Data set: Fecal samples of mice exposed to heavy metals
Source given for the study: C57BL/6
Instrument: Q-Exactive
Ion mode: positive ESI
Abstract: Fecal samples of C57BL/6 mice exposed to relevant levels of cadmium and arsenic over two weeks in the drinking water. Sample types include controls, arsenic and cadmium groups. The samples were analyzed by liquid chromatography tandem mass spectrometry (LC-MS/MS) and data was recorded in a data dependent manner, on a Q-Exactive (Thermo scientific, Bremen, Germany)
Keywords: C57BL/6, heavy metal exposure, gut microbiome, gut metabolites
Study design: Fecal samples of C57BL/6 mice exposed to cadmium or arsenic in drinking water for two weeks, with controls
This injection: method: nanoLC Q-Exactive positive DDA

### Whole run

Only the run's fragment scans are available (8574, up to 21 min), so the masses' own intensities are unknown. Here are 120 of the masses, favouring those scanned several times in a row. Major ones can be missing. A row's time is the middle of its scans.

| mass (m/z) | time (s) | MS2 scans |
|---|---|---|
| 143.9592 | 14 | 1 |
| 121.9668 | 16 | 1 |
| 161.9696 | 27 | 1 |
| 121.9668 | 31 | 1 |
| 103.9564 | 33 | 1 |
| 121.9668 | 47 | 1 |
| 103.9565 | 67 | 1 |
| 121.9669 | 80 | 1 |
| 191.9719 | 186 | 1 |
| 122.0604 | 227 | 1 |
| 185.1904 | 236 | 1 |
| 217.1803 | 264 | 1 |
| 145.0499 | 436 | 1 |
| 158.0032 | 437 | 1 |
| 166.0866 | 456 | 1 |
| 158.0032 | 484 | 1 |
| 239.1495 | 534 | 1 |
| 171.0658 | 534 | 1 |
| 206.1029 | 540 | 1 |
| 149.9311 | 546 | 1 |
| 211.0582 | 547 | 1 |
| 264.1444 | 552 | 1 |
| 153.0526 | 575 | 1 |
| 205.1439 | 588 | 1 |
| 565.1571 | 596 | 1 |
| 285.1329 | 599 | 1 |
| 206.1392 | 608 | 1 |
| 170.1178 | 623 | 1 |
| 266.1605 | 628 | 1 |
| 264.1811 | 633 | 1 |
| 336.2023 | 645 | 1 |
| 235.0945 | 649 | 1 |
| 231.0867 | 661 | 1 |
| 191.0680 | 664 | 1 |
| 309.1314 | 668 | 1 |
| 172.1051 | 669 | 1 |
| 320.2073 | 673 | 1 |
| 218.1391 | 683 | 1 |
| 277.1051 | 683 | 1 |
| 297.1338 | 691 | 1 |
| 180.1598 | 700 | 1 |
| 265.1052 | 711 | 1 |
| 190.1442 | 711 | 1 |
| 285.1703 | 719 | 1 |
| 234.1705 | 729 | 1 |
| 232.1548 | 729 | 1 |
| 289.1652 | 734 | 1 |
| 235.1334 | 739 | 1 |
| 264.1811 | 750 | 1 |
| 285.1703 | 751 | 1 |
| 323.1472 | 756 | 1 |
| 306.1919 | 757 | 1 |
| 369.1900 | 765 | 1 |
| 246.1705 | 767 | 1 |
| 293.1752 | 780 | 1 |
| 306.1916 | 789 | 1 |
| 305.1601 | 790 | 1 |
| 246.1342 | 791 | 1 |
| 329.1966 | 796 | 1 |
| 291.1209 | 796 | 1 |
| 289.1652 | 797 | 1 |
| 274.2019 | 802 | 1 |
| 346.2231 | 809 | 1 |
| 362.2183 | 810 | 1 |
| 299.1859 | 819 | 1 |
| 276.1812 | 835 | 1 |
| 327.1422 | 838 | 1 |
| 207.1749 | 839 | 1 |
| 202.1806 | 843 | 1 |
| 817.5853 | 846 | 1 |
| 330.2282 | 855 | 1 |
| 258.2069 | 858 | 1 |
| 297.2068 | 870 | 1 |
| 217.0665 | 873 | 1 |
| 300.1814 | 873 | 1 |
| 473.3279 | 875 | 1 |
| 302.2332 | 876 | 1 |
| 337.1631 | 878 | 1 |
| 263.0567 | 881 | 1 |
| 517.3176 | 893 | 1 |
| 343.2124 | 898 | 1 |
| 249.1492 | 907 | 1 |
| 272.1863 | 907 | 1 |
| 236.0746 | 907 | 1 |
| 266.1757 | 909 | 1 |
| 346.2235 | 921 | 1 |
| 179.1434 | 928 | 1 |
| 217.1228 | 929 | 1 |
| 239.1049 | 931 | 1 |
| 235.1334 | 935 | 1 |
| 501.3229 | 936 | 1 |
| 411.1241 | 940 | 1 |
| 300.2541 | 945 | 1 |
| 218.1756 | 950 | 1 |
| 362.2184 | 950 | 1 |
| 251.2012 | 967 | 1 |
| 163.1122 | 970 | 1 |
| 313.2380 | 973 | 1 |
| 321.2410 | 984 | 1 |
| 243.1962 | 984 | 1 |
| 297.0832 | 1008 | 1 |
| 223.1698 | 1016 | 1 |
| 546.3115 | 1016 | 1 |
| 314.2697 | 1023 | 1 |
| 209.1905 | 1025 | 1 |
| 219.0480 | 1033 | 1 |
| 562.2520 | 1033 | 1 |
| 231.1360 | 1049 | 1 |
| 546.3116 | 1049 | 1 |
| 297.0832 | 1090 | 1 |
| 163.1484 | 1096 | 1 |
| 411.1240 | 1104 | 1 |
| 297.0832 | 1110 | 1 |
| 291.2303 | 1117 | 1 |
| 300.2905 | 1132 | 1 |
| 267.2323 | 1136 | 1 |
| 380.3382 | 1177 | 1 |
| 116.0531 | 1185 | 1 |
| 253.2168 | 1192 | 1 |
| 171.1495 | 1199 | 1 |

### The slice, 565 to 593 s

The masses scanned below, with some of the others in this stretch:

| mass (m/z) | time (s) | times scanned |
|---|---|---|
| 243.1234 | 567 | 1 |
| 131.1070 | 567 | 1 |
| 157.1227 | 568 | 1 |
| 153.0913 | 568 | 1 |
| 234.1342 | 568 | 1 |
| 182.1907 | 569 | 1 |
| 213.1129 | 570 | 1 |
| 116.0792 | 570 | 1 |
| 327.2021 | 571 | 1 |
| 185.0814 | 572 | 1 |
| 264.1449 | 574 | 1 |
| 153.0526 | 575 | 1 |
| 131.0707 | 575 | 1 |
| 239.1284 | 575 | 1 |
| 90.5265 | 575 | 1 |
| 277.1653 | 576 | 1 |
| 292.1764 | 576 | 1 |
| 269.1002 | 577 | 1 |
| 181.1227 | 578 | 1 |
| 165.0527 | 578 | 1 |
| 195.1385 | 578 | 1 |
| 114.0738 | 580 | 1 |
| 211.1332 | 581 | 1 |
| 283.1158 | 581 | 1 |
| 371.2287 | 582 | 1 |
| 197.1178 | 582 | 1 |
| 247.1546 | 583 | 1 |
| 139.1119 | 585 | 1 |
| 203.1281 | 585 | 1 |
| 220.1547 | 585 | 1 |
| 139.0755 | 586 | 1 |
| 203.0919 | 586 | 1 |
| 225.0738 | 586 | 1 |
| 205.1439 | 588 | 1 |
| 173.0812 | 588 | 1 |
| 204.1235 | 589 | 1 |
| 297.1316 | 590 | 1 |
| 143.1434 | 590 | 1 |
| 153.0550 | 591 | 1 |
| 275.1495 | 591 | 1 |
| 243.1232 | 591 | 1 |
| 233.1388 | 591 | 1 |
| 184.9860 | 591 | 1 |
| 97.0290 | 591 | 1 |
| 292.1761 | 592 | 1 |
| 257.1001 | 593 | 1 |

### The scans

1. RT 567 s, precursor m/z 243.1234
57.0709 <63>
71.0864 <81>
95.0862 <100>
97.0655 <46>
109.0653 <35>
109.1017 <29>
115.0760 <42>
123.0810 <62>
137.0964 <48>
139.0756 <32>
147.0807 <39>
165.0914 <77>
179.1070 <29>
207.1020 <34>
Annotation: C12H19O5+; most likely C12H18O5 as [M+H]+. No structure assigned.
Peaks: 57.0709 = C4H9+; 71.0864 = C5H11+; 95.0862 = C7H11+; 97.0655 = C6H9O+; 109.0653 = C7H9O+; 109.1017 = C8H13+; 115.0760 = C6H11O2+; 123.0810 = C8H11O+; 137.0964 = C9H13O+; 139.0756 = C8H11O2+; 147.0807 = C10H11O+; 165.0914 = C10H13O2+; 179.1070 = C11H15O2+; 207.1020 = C12H15O3+

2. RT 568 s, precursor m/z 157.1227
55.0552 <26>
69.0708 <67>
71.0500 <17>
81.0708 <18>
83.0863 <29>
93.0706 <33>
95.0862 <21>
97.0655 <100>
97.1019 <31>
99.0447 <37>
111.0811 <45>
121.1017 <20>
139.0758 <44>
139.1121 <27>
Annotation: C9H17O2+; most likely C9H16O2 as [M+H]+. No structure assigned.
Peaks: 55.0552 = C4H7+; 69.0708 = C5H9+; 71.0500 = C4H7O+; 81.0708 = C6H9+; 83.0863 = C6H11+; 93.0706 = C7H9+; 95.0862 = C7H11+; 97.0655 = C6H9O+; 97.1019 = C7H13+; 99.0447 = C5H7O2+; 111.0811 = C7H11O+; 121.1017 = C9H13+; 139.1121 = C9H15O+

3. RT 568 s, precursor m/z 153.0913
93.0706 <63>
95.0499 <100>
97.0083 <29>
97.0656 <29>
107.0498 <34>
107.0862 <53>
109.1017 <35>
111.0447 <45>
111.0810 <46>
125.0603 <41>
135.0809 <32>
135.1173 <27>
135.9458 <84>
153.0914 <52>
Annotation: Composition C9H13O2+; not identified further.
Peaks: 93.0706 = C7H9+; 95.0499 = C6H7O+; 97.0656 = C6H9O+; 107.0498 = C7H7O+; 107.0862 = C8H11+; 109.1017 = C8H13+; 111.0447 = C6H7O2+; 111.0810 = C7H11O+; 125.0603 = C7H9O2+; 135.0809 = C9H11O+; 153.0914 = precursor

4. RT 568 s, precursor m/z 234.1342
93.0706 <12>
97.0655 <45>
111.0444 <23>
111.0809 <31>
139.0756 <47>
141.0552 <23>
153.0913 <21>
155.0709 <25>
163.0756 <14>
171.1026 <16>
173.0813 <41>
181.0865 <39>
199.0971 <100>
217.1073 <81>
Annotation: Composition C10H20NO5+; not identified further.
Peaks: 93.0706 = C7H9+; 97.0655 = C6H9O+; 111.0444 = C6H7O2+; 111.0809 = C7H11O+; 139.0756 = C8H11O2+; 141.0552 = C7H9O3+; 153.0913 = C9H13O2+; 155.0709 = C8H11O3+; 163.0756 = C10H11O2+; 171.1026 = C9H15O3+; 173.0813 = C8H13O4+; 181.0865 = C10H13O3+; 199.0971 = C10H15O4+; 217.1073 = C10H17O5+

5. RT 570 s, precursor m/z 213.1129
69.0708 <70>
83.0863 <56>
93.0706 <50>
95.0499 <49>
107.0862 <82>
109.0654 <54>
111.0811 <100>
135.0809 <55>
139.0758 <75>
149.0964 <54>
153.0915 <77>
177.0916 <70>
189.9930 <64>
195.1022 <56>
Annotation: C11H17O4+; most likely C11H16O4 as [M+H]+. No structure assigned.
Peaks: 69.0708 = C5H9+; 83.0863 = C6H11+; 93.0706 = C7H9+; 95.0499 = C6H7O+; 107.0862 = C8H11+; 109.0654 = C7H9O+; 111.0811 = C7H11O+; 135.0809 = C9H11O+; 139.0758 = C8H11O2+; 149.0964 = C10H13O+; 153.0915 = C9H13O2+; 177.0916 = C11H13O2+; 195.1022 = C11H15O3+

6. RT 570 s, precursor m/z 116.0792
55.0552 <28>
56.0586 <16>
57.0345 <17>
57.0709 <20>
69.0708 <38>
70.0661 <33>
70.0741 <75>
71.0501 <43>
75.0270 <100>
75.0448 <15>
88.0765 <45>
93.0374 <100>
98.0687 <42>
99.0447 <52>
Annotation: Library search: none. No formula scored well. Neutral losses: H2O to 98.0687, CH2O2 to 70.0741, C2H4O2 to 56.0586.

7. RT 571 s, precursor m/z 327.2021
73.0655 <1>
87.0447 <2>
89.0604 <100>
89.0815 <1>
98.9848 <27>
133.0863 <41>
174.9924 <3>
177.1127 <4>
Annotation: [M+H]+ of C14H30O8: heptaethylene glycol, OCCOCCOCCOCCOCCOCCOCCO. Class: Organooxygen compounds.
Possible structures for C14H30O8 [M+H]+ (probability): 96% heptaethylene glycol, OCCOCCOCCOCCOCCOCCOCCO; 4% none of these
Peaks: 89.0604 = C4H9O2+ (piece *CCOCCO); 133.0863 = C6H13O3+ (piece *CCOCCOCCO); 177.1127 = C8H17O4+ (piece *CCOCCOCCOCCO)

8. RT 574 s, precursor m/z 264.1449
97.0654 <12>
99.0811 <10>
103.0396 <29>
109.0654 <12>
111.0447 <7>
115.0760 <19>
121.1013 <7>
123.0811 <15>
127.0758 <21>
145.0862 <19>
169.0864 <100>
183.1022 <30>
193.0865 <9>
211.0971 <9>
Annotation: C11H22NO6+; most likely C11H18O6 as [M+NH4]+. No structure assigned.
Peaks: 97.0654 = C6H9O+; 99.0811 = C6H11O+; 103.0396 = C4H7O3+; 109.0654 = C7H9O+; 111.0447 = C6H7O2+; 115.0760 = C6H11O2+; 121.1013 = C9H13+; 123.0811 = C8H11O+; 127.0758 = C7H11O2+; 145.0862 = C7H13O3+; 169.0864 = C9H13O3+; 183.1022 = C10H15O3+; 193.0865 = C11H13O3+; 211.0971 = C11H15O4+

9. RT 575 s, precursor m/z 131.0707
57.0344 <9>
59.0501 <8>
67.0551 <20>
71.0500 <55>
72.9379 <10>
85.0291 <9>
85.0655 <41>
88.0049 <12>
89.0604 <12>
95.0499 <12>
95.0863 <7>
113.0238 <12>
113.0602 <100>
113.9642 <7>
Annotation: Best ion formula, uncertain: C6H11O3+.
Peaks: 57.0344 = C3H5O+; 59.0501 = C3H7O+; 67.0551 = C5H7+; 71.0500 = C4H7O+; 85.0291 = C4H5O2+; 85.0655 = C5H9O+; 89.0604 = C4H9O2+; 95.0499 = C6H7O+; 113.0602 = C6H9O2+

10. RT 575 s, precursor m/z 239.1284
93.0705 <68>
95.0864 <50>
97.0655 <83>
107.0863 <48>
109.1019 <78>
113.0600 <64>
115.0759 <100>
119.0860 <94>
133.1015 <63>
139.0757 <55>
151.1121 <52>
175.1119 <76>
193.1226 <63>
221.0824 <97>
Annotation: Composition C13H19O4+; not identified further.
Peaks: 93.0705 = C7H9+; 95.0864 = C7H11+; 97.0655 = C6H9O+; 107.0863 = C8H11+; 109.1019 = C8H13+; 113.0600 = C6H9O2+; 115.0759 = C6H11O2+; 119.0860 = C9H11+; 133.1015 = C10H13+; 139.0757 = C8H11O2+; 151.1121 = C10H15O+; 175.1119 = C12H15O+; 193.1226 = C12H17O2+

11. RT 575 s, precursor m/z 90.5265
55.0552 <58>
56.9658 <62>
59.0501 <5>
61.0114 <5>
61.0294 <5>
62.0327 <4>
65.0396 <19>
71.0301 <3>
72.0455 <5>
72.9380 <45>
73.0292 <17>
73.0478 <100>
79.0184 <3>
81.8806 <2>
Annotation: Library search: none. No formula scored well.

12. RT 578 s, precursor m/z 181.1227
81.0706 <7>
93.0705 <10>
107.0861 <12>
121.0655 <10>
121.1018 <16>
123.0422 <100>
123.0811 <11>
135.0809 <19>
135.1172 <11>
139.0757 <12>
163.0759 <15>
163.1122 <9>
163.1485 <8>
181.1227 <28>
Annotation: Composition C11H17O2+; not identified further.

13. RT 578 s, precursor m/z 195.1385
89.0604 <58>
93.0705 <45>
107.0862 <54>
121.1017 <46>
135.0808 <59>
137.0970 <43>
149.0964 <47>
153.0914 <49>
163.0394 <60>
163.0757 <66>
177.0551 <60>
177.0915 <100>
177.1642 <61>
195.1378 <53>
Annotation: Composition C12H19O2+; not identified further.
Peaks: 93.0705 = C7H9+; 107.0862 = C8H11+; 121.1017 = C9H13+; 135.0808 = C9H11O+; 137.0970 = C9H13O+; 149.0964 = C10H13O+; 153.0914 = C9H13O2+; 195.1378 = precursor

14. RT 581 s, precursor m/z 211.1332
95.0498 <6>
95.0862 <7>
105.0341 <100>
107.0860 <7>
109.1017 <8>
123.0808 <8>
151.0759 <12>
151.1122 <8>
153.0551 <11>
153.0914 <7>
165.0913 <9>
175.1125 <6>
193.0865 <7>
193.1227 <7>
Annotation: Composition C12H19O3+; not identified further.
Peaks: 95.0498 = C6H7O+; 95.0862 = C7H11+; 105.0341 = C7H5O+; 107.0860 = C8H11+; 109.1017 = C8H13+; 123.0808 = C8H11O+; 151.0759 = C9H11O2+; 151.1122 = C10H15O+; 153.0551 = C8H9O3+; 153.0914 = C9H13O2+; 165.0913 = C10H13O2+; 175.1125 = C12H15O+; 193.1227 = C12H17O2+

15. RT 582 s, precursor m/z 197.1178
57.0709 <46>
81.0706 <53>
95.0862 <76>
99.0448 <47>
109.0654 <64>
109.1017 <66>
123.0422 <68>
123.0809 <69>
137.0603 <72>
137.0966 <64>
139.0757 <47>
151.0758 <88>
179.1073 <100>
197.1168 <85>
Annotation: C11H17O3+; most likely C11H16O3 as [M+H]+. No structure assigned.
Peaks: 57.0709 = C4H9+; 81.0706 = C6H9+; 95.0862 = C7H11+; 99.0448 = C5H7O2+; 109.0654 = C7H9O+; 109.1017 = C8H13+; 123.0809 = C8H11O+; 137.0603 = C8H9O2+; 137.0966 = C9H13O+; 139.0757 = C8H11O2+; 151.0758 = C9H11O2+; 179.1073 = C11H15O2+; 197.1168 = precursor

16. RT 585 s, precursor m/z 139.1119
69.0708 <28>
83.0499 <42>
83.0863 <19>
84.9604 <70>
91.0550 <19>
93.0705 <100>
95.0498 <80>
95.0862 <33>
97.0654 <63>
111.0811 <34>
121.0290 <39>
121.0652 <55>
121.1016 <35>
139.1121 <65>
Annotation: Composition C9H15O+; not identified further.
Peaks: 69.0708 = C5H9+; 83.0499 = C5H7O+; 83.0863 = C6H11+; 91.0550 = C7H7+; 93.0705 = C7H9+; 95.0498 = C6H7O+; 95.0862 = C7H11+; 97.0654 = C6H9O+; 111.0811 = C7H11O+; 121.1016 = C9H13+; 139.1121 = precursor

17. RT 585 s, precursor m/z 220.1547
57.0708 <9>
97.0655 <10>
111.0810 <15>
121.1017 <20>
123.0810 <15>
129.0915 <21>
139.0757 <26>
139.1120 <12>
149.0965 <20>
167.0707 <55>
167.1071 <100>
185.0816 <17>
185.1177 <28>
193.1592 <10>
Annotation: C10H22NO4+; most likely C10H18O4 as [M+NH4]+. No structure assigned.
Peaks: 57.0708 = C4H9+; 97.0655 = C6H9O+; 111.0810 = C7H11O+; 121.1017 = C9H13+; 123.0810 = C8H11O+; 129.0915 = C7H13O2+; 139.0757 = C8H11O2+; 139.1120 = C9H15O+; 149.0965 = C10H13O+; 167.1071 = C10H15O2+; 185.1177 = C10H17O3+

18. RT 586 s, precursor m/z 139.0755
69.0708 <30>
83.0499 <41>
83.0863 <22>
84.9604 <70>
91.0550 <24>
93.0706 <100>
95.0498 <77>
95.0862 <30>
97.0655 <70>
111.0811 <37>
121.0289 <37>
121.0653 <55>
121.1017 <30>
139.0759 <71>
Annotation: C8H11O2+; most likely C8H10O2 as [M+H]+. No structure assigned.
Peaks: 69.0708 = C5H9+; 83.0499 = C5H7O+; 83.0863 = C6H11+; 91.0550 = C7H7+; 93.0706 = C7H9+; 95.0498 = C6H7O+; 95.0862 = C7H11+; 97.0655 = C6H9O+; 111.0811 = C7H11O+; 121.0653 = C8H9O+; 139.0759 = precursor

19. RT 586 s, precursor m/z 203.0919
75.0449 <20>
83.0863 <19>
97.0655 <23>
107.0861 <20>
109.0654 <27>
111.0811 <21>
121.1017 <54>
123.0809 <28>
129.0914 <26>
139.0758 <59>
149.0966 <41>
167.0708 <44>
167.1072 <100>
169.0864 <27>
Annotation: Best ion formula, uncertain: C9H15O5+.
Peaks: 75.0449 = C3H7O2+; 83.0863 = C6H11+; 97.0655 = C6H9O+; 107.0861 = C8H11+; 109.0654 = C7H9O+; 111.0811 = C7H11O+; 123.0809 = C8H11O+; 129.0914 = C7H13O2+; 139.0758 = C8H11O2+; 167.0708 = C9H11O3+

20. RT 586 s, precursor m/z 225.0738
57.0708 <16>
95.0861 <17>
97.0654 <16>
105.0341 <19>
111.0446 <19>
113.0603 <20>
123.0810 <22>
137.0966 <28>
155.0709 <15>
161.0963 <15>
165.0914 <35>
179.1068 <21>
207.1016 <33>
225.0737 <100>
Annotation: Best ion formula, uncertain: C9H14NaO5+.
Peaks: 57.0708 = C4H9+; 95.0861 = C7H11+; 97.0654 = C6H9O+; 105.0341 = C7H5O+; 111.0446 = C6H7O2+; 113.0603 = C6H9O2+; 123.0810 = C8H11O+; 155.0709 = C8H11O3+; 225.0737 = precursor

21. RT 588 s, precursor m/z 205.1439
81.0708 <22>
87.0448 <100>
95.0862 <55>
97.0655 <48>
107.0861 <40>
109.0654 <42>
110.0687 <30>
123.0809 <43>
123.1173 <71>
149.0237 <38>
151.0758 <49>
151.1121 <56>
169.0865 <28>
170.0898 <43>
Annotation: C10H21O4+; most likely C10H20O4 as [M+H]+. No structure assigned.
Peaks: 81.0708 = C6H9+; 87.0448 = C4H7O2+; 95.0862 = C7H11+; 97.0655 = C6H9O+; 107.0861 = C8H11+; 109.0654 = C7H9O+; 123.0809 = C8H11O+; 123.1173 = C9H15+; 151.1121 = C10H15O+

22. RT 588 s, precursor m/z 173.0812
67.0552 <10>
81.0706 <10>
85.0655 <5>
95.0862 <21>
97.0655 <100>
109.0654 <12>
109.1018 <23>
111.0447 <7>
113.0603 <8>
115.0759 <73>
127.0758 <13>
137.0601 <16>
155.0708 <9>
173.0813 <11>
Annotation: Composition C8H13O4+; not identified further.
Peaks: 67.0552 = C5H7+; 81.0706 = C6H9+; 85.0655 = C5H9O+; 95.0862 = C7H11+; 97.0655 = C6H9O+; 109.0654 = C7H9O+; 111.0447 = C6H7O2+; 113.0603 = C6H9O2+; 115.0759 = C6H11O2+; 127.0758 = C7H11O2+; 137.0601 = C8H9O2+; 155.0708 = C8H11O3+; 173.0813 = precursor

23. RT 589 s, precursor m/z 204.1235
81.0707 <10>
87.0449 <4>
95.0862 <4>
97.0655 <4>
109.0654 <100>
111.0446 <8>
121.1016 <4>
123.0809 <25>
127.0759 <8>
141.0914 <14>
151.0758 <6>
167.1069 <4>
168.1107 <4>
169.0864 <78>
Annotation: Composition C9H18NO4+; not identified further. Class: Lactones.
Peaks: 81.0707 = C6H9+; 109.0654 = C7H9O+; 111.0446 = C6H7O2+; 123.0809 = C8H11O+; 127.0759 = C7H11O2+; 141.0914 = C8H13O2+; 151.0758 = C9H11O2+; 169.0864 = C9H13O3+

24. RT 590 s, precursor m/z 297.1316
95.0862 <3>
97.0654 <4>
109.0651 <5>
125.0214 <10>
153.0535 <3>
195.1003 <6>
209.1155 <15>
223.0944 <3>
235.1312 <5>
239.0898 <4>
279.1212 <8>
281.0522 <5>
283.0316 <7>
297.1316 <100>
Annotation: C13H22NaO6+; most likely C13H22O6 as [M+Na]+. No structure assigned.
Peaks: 95.0862 = C7H11+; 97.0654 = C6H9O+; 109.0651 = C7H9O+; 125.0214 = C4H6NaO3+; 153.0535 = C6H10NaO3+; 195.1003 = C9H16NaO3+; 209.1155 = C10H18NaO3+; 223.0944 = C10H16NaO4+; 235.1312 = C12H20NaO3+; 239.0898 = C10H16NaO5+; 279.1212 = C13H20NaO5+; 297.1316 = precursor

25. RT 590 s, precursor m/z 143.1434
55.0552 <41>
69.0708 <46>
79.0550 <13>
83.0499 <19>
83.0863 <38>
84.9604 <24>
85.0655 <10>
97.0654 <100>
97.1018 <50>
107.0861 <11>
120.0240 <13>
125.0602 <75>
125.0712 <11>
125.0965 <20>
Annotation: C9H19O+; most likely C9H18O as [M+H]+. No structure assigned. Much of the strong signal is not assigned to this ion.

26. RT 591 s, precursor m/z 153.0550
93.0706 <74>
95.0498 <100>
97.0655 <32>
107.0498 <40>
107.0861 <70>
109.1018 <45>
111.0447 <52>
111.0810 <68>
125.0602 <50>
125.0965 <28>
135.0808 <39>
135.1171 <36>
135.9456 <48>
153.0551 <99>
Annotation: Composition C8H9O3+; not identified further.
Peaks: 95.0498 = C6H7O+; 97.0655 = C6H9O+; 107.0498 = C7H7O+; 111.0447 = C6H7O2+; 125.0602 = C7H9O2+; 153.0551 = precursor

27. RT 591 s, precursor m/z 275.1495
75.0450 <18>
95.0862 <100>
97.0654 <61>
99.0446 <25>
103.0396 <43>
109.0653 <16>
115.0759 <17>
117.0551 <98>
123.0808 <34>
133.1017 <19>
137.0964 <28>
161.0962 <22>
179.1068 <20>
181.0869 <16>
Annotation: Elutes with scan 24, and the two masses fit one molecule, C13H22O6, as [M+Na]+ there and [M+H]+ here. So this ion is probably C13H23O6+.
Peaks: 75.0450 = C3H7O2+; 95.0862 = C7H11+; 97.0654 = C6H9O+; 99.0446 = C5H7O2+; 103.0396 = C4H7O3+; 109.0653 = C7H9O+; 115.0759 = C6H11O2+; 117.0551 = C5H9O3+; 123.0808 = C8H11O+; 133.1017 = C10H13+; 137.0964 = C9H13O+; 161.0962 = C11H13O+; 179.1068 = C11H15O2+; 181.0869 = C10H13O3+

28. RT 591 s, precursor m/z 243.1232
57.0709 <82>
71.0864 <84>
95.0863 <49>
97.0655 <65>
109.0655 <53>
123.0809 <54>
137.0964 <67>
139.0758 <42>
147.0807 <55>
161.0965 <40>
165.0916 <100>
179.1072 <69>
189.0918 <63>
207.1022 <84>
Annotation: C12H19O5+; most likely C12H18O5 as [M+H]+. No structure assigned.
Peaks: 57.0709 = C4H9+; 71.0864 = C5H11+; 95.0863 = C7H11+; 97.0655 = C6H9O+; 109.0655 = C7H9O+; 123.0809 = C8H11O+; 137.0964 = C9H13O+; 139.0758 = C8H11O2+; 147.0807 = C10H11O+; 161.0965 = C11H13O+; 165.0916 = C10H13O2+; 179.1072 = C11H15O2+; 189.0918 = C12H13O2+; 207.1022 = C12H15O3+

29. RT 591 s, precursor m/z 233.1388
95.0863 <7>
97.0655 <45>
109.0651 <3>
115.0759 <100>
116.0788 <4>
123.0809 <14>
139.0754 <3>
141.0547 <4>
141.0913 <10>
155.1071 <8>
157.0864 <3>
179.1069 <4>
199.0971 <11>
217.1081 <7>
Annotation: C11H21O5+; most likely C11H20O5 as [M+H]+. No structure assigned.
Peaks: 95.0863 = C7H11+; 97.0655 = C6H9O+; 115.0759 = C6H11O2+; 123.0809 = C8H11O+; 141.0913 = C8H13O2+; 155.1071 = C9H15O2+; 179.1069 = C11H15O2+; 199.0971 = C10H15O4+; 217.1081 = C10H17O5+

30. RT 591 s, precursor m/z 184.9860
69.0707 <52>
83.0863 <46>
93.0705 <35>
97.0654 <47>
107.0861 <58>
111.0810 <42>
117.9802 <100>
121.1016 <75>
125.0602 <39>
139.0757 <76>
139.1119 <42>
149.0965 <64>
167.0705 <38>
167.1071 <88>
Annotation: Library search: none. No formula scored well.

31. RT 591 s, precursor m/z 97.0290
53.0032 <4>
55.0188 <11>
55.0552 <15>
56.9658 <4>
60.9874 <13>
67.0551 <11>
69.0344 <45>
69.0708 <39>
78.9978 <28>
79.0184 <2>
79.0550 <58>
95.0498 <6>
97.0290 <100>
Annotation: Composition C5H5O2+; not identified further.

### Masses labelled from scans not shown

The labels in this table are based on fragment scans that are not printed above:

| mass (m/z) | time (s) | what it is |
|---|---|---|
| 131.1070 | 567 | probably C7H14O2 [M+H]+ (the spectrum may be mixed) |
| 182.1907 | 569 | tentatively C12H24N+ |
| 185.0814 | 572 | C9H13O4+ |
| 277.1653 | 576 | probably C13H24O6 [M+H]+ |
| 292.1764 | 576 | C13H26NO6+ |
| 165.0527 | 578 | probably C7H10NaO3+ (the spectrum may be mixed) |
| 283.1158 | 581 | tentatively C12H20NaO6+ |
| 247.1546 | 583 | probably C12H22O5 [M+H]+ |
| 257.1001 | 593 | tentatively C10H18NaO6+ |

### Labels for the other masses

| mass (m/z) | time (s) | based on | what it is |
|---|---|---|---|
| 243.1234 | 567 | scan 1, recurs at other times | probably C12H18O5 [M+H]+ (perhaps background, or a peak's tail) |
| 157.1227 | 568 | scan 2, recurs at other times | probably C9H16O2 [M+H]+ (perhaps background, or a peak's tail) |
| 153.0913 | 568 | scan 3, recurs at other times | C9H13O2+ (perhaps background, or a peak's tail) |
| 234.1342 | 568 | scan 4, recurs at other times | C10H20NO5+ (perhaps background, or a peak's tail) |
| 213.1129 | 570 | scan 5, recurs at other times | probably C11H16O4 [M+H]+ (perhaps background, or a peak's tail) |
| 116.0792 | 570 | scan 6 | no label |
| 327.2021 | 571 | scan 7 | heptaethylene glycol, C14H30O8 [M+H]+, usually a lab contaminant |
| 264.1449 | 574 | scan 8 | probably C11H18O6 [M+NH4]+ |
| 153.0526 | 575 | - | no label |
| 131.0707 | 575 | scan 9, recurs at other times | tentatively C6H11O3+ (perhaps background, or a peak's tail) |
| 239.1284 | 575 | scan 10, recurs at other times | C13H19O4+ (perhaps background, or a peak's tail) |
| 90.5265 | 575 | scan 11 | no label |
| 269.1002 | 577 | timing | probably [M+Na]+ of the molecule that gives 264.1449 (C11H18O6) |
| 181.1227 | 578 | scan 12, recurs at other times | probably C11H17O2+ (perhaps background, or a peak's tail) |
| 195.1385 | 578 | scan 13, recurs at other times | C12H19O2+ (perhaps background, or a peak's tail) |
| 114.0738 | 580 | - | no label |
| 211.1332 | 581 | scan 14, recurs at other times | C12H19O3+ (perhaps background, or a peak's tail) |
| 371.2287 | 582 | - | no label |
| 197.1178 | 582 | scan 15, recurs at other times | probably C11H16O3 [M+H]+ (perhaps background, or a peak's tail) |
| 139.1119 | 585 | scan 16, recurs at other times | C9H15O+ (perhaps background, or a peak's tail) |
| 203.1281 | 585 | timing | probably [M+H]+ of the molecule that gives 220.1547 (C10H18O4) |
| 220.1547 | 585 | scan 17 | probably C10H18O4 [M+NH4]+ |
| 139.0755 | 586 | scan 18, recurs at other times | probably C8H10O2 [M+H]+ (perhaps background, or a peak's tail) |
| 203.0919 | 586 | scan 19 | tentatively C9H15O5+ |
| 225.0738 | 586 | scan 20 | tentatively C9H14NaO5+ |
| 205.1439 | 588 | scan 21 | probably C10H20O4 [M+H]+ |
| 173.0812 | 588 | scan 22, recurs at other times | C8H13O4+ (perhaps background, or a peak's tail) |
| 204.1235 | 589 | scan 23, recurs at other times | C9H18NO4+ (perhaps background, or a peak's tail) |
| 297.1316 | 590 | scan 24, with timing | probably [M+Na]+ of the molecule that gives 275.1495 (C13H22O6) |
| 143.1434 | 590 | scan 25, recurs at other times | probably C9H18O [M+H]+ (the spectrum may be mixed) (perhaps background, or a peak's tail) |
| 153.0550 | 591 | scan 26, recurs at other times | C8H9O3+ (perhaps background, or a peak's tail) |
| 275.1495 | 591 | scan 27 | probably C13H22O6 [M+H]+ |
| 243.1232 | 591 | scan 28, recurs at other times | probably C12H18O5 [M+H]+ (perhaps background, or a peak's tail) |
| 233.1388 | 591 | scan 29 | probably C11H20O5 [M+H]+ |
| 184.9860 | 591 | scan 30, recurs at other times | no label (perhaps background, or a peak's tail) |
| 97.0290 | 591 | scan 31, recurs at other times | probably C5H5O2+ (perhaps background, or a peak's tail) |
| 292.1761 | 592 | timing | probably [M+NH4]+ of the molecule that gives 275.1495 (C13H22O6) |

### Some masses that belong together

- At 574 s, 2 masses probably come from one molecule, C11H18O6: 264.1449 [M+NH4]+ and 269.1002 [M+Na]+.
- At 585 s, 2 masses probably come from one molecule, C10H18O4: 220.1547 [M+NH4]+ and 203.1281 [M+H]+.
- At 591 s, 3 masses probably come from one molecule, C13H22O6: 275.1495 [M+H]+, 297.1316 [M+Na]+ and 292.1761 [M+NH4]+.